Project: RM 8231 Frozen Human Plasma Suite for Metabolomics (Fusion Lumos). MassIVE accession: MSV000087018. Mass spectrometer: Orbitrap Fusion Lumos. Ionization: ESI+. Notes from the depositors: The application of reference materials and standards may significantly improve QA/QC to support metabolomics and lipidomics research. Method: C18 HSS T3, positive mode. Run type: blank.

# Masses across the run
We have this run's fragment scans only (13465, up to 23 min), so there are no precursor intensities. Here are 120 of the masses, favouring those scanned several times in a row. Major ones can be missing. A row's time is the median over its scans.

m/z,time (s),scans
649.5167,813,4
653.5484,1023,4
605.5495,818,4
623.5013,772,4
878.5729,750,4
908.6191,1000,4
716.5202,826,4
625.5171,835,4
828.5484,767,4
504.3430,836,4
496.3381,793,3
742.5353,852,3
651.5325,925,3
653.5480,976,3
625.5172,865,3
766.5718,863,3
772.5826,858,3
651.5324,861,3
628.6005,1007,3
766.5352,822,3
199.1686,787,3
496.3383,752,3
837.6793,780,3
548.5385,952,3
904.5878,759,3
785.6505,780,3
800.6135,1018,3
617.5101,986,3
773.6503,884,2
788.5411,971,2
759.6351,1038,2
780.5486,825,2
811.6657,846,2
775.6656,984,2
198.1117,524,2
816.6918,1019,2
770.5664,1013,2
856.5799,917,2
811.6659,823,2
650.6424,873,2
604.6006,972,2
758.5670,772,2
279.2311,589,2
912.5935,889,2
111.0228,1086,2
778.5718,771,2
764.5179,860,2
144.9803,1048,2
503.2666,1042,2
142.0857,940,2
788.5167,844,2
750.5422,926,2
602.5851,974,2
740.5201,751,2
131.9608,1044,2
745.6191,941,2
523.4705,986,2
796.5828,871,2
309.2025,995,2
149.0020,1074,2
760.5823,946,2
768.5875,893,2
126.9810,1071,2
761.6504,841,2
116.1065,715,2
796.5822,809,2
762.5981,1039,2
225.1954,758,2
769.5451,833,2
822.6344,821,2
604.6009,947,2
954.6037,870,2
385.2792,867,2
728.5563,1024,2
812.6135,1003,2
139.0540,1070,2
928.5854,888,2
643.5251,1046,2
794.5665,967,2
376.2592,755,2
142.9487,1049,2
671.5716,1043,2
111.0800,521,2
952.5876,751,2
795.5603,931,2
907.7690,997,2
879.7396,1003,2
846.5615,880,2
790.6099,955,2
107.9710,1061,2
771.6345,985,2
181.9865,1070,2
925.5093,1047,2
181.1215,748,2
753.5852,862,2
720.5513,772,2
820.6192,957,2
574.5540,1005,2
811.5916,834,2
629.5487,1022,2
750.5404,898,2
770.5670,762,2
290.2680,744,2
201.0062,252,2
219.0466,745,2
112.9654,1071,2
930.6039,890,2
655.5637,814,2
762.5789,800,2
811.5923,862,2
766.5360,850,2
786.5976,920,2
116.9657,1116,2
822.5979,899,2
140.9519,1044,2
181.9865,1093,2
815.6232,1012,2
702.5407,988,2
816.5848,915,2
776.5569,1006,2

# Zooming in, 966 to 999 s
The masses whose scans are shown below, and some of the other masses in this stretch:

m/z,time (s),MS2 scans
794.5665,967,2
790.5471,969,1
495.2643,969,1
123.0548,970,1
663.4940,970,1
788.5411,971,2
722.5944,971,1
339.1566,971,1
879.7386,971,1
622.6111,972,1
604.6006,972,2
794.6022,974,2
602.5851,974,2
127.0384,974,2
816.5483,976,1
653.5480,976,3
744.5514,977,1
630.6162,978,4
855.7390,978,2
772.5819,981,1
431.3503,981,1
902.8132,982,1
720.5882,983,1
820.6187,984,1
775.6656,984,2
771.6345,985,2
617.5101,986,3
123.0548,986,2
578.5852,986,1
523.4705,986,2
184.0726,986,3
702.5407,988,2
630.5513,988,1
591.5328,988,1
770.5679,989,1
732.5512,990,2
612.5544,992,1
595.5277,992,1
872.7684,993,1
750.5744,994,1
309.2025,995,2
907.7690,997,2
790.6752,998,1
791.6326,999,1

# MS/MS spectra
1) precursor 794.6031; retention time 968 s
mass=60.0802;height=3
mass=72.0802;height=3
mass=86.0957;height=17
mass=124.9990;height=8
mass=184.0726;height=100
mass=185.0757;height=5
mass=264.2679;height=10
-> Lipid: PC O-38:5 (C46H84NO7P, [M+H]+).
Assigned peaks: m/z 86.0957 C5H12N+ | m/z 124.9990 C2H6O4P+ | m/z 184.0726 C5H15NO4P+

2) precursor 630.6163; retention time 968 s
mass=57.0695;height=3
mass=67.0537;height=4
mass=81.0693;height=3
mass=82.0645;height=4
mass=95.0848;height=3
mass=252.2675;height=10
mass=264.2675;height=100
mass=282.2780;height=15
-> The fragments point to ceramide: Cer 18:1;O2/24:1, C42H81NO3, [M+H-H2O]+.
Assigned peaks: m/z 82.0645 C5H8N+ | m/z 252.2675 C17H34N+ | m/z 264.2675 C18H34N+ | m/z 282.2780 C18H36NO+

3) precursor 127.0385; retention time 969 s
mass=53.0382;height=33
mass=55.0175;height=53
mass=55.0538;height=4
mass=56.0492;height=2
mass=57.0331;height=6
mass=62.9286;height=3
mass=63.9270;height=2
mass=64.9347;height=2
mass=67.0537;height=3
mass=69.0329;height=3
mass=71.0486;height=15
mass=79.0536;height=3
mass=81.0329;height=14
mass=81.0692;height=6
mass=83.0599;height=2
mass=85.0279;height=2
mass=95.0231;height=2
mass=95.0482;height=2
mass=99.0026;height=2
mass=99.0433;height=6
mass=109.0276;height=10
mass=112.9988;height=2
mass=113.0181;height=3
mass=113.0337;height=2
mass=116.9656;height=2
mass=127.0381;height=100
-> Composition C6H7O3+; not identified further.
Assigned peaks: m/z 53.0382 C4H5+ (C2H2O3 lost) | m/z 55.0175 C3H3O+ (C3H4O2 lost) | m/z 55.0538 C4H7+ (C2O3 lost) | m/z 57.0331 C3H5O+ (C3H2O2 lost) | m/z 69.0329 C4H5O+ (C2H2O2 lost) | m/z 71.0486 C4H7O+ (C2O2 lost) | m/z 81.0329 C5H5O+ (CH2O2 lost) | m/z 85.0279 C4H5O2+ (C2H2O lost) | m/z 99.0433 C5H7O2+ (CO lost) | m/z 109.0276 C6H5O2+ (H2O lost) | m/z 127.0381 C6H7O3+ precursor

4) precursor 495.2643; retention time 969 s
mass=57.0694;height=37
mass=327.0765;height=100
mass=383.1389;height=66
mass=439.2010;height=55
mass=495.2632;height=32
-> Ion C30H40O4P+, likely [M+H]+ of C30H39O4P; structure open.
Assigned peaks: m/z 57.0694 C4H9+ | m/z 327.0765 C18H16O4P+ | m/z 383.1389 C22H24O4P+ | m/z 439.2010 C26H32O4P+ (C4H8 lost) | m/z 495.2632 C30H40O4P+ precursor
Chance of each structure for C30H39O4P [M+H]+: 0.12 tris(4-tert-butylphenyl) phosphate, CC(C)(C)c1ccc(OP(=O)(Oc2ccc(C(C)(C)C)cc2)Oc2ccc(C(C)(C)C)cc2)cc1 | 0.08 Tris(tert-butylphenyl) phosphate, CC(C)(C)c1ccccc1OP(=O)(Oc1ccccc1C(C)(C)C)Oc1ccccc1C(C)(C)C | 0.80 something else

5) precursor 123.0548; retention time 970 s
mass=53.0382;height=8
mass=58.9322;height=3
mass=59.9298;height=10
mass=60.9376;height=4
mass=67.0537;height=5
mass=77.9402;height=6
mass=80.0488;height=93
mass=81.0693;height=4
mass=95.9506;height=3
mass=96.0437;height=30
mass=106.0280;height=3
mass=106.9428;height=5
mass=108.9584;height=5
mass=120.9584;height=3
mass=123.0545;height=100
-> C6H6N2O, seen as [M+H]+; assigned to Nicotinamide, NC(=O)c1cccnc1.
Assigned peaks: m/z 53.0382 C4H5+ (C2H2N2O lost) | m/z 67.0537 C5H7+ (CN2O lost) | m/z 80.0488 C5H6N+ (HNCO lost) | m/z 96.0437 C5H6NO+ (HCN lost) | m/z 123.0545 C6H7N2O+ precursor
Chance of each structure for C6H6N2O [M+H]+: 0.97 Nicotinamide, NC(=O)c1cccnc1 | 0.03 something else

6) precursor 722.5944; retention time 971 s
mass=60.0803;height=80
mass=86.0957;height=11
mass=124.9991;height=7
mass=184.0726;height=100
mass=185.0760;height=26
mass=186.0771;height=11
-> Composition C40H83NO7P+; not identified further. Likely class: Glycerophospholipids. The selected precursor is its M+2 isotope peak.

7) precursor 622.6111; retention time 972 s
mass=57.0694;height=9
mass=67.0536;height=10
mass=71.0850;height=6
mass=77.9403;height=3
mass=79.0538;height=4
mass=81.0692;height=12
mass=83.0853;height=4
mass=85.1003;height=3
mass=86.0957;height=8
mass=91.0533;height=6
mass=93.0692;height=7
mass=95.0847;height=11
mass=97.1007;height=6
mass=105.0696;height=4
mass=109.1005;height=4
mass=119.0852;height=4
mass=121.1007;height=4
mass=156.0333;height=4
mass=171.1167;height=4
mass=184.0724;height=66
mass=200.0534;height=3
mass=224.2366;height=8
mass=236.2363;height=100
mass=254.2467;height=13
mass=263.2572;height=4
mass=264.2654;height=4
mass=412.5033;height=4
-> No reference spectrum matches. No formula scored well. Small ions: 97.1007 C7H13+, 95.0847 C7H11+, 93.0692 C7H9+, 91.0533 C7H7+, 86.0957 C5H12N+, 81.0692 C6H9+, 71.0850 C5H11+, 67.0536 C5H7+, 57.0694 C4H9+.

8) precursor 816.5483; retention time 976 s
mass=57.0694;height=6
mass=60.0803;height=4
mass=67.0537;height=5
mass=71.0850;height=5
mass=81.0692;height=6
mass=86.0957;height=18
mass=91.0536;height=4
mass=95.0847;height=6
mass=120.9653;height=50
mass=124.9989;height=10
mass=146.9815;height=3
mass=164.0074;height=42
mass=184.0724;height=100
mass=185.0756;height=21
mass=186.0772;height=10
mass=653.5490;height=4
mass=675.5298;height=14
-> Ion formula probably C45H80NNaO8P+. Likely class: Glycerophospholipids.
Assigned peaks: m/z 57.0694 C4H9+ | m/z 60.0803 C3H10N+ | m/z 67.0537 C5H7+ | m/z 71.0850 C5H11+ | m/z 81.0692 C6H9+ | m/z 86.0957 C5H12N+ | m/z 95.0847 C7H11+ | m/z 164.0074 C2H8NNaO4P+

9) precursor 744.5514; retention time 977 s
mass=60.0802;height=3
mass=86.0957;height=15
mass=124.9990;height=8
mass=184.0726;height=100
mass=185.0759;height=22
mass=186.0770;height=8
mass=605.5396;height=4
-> Composition C41H79NO8P+; not identified further. Likely class: Glycerophospholipids.
Assigned peaks: m/z 86.0957 C5H12N+ | m/z 124.9990 C2H6O4P+ | m/z 184.0726 C5H15NO4P+

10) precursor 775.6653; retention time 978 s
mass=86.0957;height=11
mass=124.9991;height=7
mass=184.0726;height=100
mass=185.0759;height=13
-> Lipid: SM 39:0;O2 (C44H91N2O6P, [M+H]+). Only the total of carbons and double bonds is known.
Assigned peaks: m/z 86.0957 C5H12N+ | m/z 124.9991 C2H6O4P+ | m/z 184.0726 C5H15NO4P+

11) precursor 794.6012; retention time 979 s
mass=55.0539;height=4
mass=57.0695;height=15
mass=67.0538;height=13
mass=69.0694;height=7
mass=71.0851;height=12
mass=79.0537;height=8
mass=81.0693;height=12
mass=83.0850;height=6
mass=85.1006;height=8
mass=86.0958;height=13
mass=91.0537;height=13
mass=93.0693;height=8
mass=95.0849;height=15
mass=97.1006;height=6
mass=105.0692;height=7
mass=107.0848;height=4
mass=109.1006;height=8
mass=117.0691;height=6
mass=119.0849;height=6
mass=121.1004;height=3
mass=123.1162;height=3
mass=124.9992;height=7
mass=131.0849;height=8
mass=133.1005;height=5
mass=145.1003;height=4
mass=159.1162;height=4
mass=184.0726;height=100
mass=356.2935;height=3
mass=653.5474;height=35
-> ether phosphatidylcholine; PC O-38:5; C46H84NO7P; [M+H]+.
Assigned peaks: m/z 55.0539 C4H7+ | m/z 57.0695 C4H9+ | m/z 67.0538 C5H7+ | m/z 69.0694 C5H9+ | m/z 71.0851 C5H11+ | m/z 79.0537 C6H7+ | m/z 81.0693 C6H9+ | m/z 83.0850 C6H11+ | m/z 85.1006 C6H13+ | m/z 86.0958 C5H12N+ | m/z 91.0537 C7H7+ | m/z 93.0693 C7H9+ | m/z 95.0849 C7H11+ | m/z 97.1006 C7H13+ | m/z 105.0692 C8H9+ | m/z 107.0848 C8H11+ | m/z 109.1006 C8H13+ | m/z 117.0691 C9H9+ | m/z 119.0849 C9H11+ | m/z 124.9992 C2H6O4P+ | m/z 131.0849 C10H11+ | m/z 133.1005 C10H13+ | m/z 145.1003 C11H13+ | m/z 184.0726 C5H15NO4P+ | m/z 653.5474 C43H73O4+

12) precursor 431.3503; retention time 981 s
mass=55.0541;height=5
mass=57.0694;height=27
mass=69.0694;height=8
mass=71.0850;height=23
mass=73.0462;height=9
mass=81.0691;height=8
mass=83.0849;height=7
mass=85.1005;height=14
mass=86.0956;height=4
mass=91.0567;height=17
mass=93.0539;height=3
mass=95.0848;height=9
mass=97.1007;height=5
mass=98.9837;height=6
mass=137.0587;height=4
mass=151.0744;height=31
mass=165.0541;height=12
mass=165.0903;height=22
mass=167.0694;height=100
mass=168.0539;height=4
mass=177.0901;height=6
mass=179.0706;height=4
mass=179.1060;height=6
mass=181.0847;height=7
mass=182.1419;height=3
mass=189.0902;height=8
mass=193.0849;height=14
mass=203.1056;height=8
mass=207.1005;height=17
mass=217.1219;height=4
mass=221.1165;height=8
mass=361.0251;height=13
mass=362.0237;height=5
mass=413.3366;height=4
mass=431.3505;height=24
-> Composition C28H47O3+; not identified further.
Assigned peaks: m/z 55.0541 C4H7+ | m/z 57.0694 C4H9+ | m/z 69.0694 C5H9+ | m/z 71.0850 C5H11+ | m/z 81.0691 C6H9+ | m/z 83.0849 C6H11+ | m/z 85.1005 C6H13+ | m/z 95.0848 C7H11+ | m/z 97.1007 C7H13+ | m/z 137.0587 C8H9O2+ | m/z 151.0744 C9H11O2+ | m/z 165.0541 C9H9O3+ | m/z 165.0903 C10H13O2+ | m/z 167.0694 C9H11O3+ | m/z 177.0901 C11H13O2+ | m/z 179.1060 C11H15O2+ | m/z 181.0847 C10H13O3+ | m/z 189.0902 C12H13O2+ | m/z 193.0849 C11H13O3+ | m/z 203.1056 C13H15O2+ | m/z 207.1005 C12H15O3+ | m/z 221.1165 C13H17O3+ | m/z 431.3505 C28H47O3+ precursor

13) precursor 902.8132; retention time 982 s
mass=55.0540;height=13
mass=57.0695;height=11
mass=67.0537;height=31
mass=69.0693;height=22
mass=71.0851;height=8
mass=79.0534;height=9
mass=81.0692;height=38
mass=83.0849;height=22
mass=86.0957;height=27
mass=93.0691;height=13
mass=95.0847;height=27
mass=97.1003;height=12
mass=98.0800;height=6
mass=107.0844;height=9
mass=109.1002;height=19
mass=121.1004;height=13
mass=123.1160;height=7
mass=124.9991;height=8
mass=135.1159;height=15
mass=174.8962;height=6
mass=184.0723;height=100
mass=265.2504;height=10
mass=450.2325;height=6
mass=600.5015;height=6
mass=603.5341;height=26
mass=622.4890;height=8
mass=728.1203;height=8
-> The ion is best explained as C57H108NO6+.
Assigned peaks: m/z 55.0540 C4H7+ | m/z 57.0695 C4H9+ | m/z 67.0537 C5H7+ | m/z 69.0693 C5H9+ | m/z 71.0851 C5H11+ | m/z 79.0534 C6H7+ | m/z 81.0692 C6H9+ | m/z 83.0849 C6H11+ | m/z 86.0957 C5H12N+ | m/z 93.0691 C7H9+ | m/z 95.0847 C7H11+ | m/z 97.1003 C7H13+ | m/z 107.0844 C8H11+ | m/z 109.1002 C8H13+ | m/z 121.1004 C9H13+ | m/z 123.1160 C9H15+ | m/z 135.1159 C10H15+ | m/z 265.2504 C18H33O+

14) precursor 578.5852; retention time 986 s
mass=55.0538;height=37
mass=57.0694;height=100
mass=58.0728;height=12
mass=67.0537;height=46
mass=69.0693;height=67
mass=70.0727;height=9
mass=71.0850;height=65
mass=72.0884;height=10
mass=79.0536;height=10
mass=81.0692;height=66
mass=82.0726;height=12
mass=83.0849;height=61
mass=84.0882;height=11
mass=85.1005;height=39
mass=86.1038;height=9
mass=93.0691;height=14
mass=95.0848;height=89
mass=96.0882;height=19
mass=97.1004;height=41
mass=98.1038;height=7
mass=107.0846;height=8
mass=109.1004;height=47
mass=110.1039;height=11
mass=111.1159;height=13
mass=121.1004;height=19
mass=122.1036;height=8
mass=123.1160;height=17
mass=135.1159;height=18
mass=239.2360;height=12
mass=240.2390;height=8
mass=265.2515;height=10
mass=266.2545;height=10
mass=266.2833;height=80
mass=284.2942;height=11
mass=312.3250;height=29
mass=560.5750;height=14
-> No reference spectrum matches. No formula scored well. Small ions: 135.1159 C10H15+, 123.1160 C9H15+, 121.1004 C9H13+, 111.1159 C8H15+, 109.1004 C8H13+, 107.0846 C8H11+, 97.1004 C7H13+, 95.0848 C7H11+, 93.0691 C7H9+, 85.1005 C6H13+, 83.0849 C6H11+, 81.0692 C6H9+, 79.0536 C6H7+, 71.0850 C5H11+, 69.0693 C5H9+, 67.0537 C5H7+, 57.0694 C4H9+, 55.0538 C4H7+.

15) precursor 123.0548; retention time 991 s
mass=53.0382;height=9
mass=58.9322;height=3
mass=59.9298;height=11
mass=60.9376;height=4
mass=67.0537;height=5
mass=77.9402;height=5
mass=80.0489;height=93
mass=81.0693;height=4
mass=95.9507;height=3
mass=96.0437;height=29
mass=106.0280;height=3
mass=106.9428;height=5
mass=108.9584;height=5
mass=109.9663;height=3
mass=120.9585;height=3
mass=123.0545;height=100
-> C6H6N2O, seen as [M+H]+; assigned to Nicotinamide, NC(=O)c1cccnc1.
Assigned peaks: m/z 53.0382 C4H5+ (C2H2N2O lost) | m/z 67.0537 C5H7+ (CN2O lost) | m/z 80.0489 C5H6N+ (HNCO lost) | m/z 96.0437 C5H6NO+ (HCN lost) | m/z 123.0545 C6H7N2O+ precursor
Chance of each structure for C6H6N2O [M+H]+: 0.97 Nicotinamide, NC(=O)c1cccnc1 | 0.03 something else

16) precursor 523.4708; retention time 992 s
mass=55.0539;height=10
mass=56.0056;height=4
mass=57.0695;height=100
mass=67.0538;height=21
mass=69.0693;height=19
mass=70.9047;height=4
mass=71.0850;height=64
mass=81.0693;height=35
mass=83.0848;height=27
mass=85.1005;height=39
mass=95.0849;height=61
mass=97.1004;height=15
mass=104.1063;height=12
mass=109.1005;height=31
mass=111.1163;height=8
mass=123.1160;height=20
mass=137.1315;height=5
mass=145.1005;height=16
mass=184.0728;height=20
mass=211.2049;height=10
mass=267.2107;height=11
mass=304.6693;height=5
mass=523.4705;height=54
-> Ion C33H63O4+, likely [M+H-H2O]+ of C33H64O5; structure open. Likely class: Glycerolipids.
Assigned peaks: m/z 55.0539 C4H7+ | m/z 57.0695 C4H9+ | m/z 67.0538 C5H7+ | m/z 69.0693 C5H9+ | m/z 71.0850 C5H11+ | m/z 81.0693 C6H9+ | m/z 83.0848 C6H11+ | m/z 85.1005 C6H13+ | m/z 95.0849 C7H11+ | m/z 97.1004 C7H13+ | m/z 109.1005 C8H13+ | m/z 111.1163 C8H15+ | m/z 123.1160 C9H15+ | m/z 137.1315 C10H17+ | m/z 145.1005 C11H13+ | m/z 211.2049 C14H27O+ | m/z 523.4705 C33H63O4+ precursor

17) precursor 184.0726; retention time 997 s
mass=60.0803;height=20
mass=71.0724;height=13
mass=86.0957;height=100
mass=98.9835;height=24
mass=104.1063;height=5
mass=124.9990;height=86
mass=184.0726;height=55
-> Composition C5H15NO4P+; not identified further. May be an in-source fragment.
Assigned peaks: m/z 60.0803 C3H10N+ | m/z 86.0957 C5H12N+ (H3PO4 lost) | m/z 98.9835 H4O4P+ (C5H11N lost) | m/z 104.1063 C5H14NO+ (HPO3 lost) | m/z 124.9990 C2H6O4P+ (C3H9N lost) | m/z 184.0726 C5H15NO4P+ precursor

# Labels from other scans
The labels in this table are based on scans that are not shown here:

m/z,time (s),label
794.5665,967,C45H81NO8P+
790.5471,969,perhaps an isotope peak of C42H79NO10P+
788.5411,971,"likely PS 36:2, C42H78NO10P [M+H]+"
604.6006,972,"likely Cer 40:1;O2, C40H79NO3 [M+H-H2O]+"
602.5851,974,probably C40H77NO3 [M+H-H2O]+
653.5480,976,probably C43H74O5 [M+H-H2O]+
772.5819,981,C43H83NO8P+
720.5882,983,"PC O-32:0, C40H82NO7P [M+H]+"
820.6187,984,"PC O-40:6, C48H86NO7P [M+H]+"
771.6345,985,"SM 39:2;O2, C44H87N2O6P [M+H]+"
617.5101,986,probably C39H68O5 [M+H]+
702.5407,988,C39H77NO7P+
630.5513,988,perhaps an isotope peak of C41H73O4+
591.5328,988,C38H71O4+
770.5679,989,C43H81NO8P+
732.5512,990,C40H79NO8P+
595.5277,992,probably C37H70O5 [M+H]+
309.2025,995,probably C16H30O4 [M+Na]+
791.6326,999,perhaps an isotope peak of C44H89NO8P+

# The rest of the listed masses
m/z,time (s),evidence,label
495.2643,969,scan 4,probably C30H39O4P [M+H]+
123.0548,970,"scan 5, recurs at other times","Nicotinamide, C6H6N2O [M+H]+ (perhaps background, or a peak's tail)"
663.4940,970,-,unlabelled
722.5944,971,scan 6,perhaps an isotope peak of C40H83NO7P+
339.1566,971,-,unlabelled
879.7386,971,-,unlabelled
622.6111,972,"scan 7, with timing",probably [M+H]+ of the molecule that gives 604.6006 (likely Cer 40:1;O2)
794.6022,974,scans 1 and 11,"PC O-38:5, C46H84NO7P [M+H]+"
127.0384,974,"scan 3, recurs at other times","C6H7O3+ (perhaps background, or a peak's tail)"
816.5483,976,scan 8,tentatively C45H80NNaO8P+
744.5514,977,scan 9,C41H79NO8P+
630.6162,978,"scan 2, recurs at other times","Cer 18:1;O2/24:1, C42H81NO3 [M+H-H2O]+ (perhaps background, or a peak's tail)"
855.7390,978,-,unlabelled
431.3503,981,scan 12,C28H47O3+
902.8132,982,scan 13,C57H108NO6+
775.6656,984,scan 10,"SM 39:0;O2, C44H91N2O6P [M+H]+"
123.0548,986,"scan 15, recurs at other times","Nicotinamide, C6H6N2O [M+H]+ (perhaps background, or a peak's tail)"
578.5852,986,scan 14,unlabelled
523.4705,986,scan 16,probably C33H64O5 [M+H-H2O]+
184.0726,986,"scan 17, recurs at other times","C5H15NO4P+ (perhaps background, or a peak's tail)"
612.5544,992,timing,probably [M+NH4]+ of the molecule that gives 595.5277 (C37H70O5)
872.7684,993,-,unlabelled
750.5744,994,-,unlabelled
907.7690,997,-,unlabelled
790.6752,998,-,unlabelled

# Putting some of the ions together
- At 972 s, 2 masses probably come from one molecule, likely Cer 40:1;O2 (C40H79NO3): 604.6006 [M+H-H2O]+ and 622.6111 [M+H]+.
- At 992 s, 2 masses probably come from one molecule, C37H70O5: 595.5277 [M+H]+ and 612.5544 [M+NH4]+.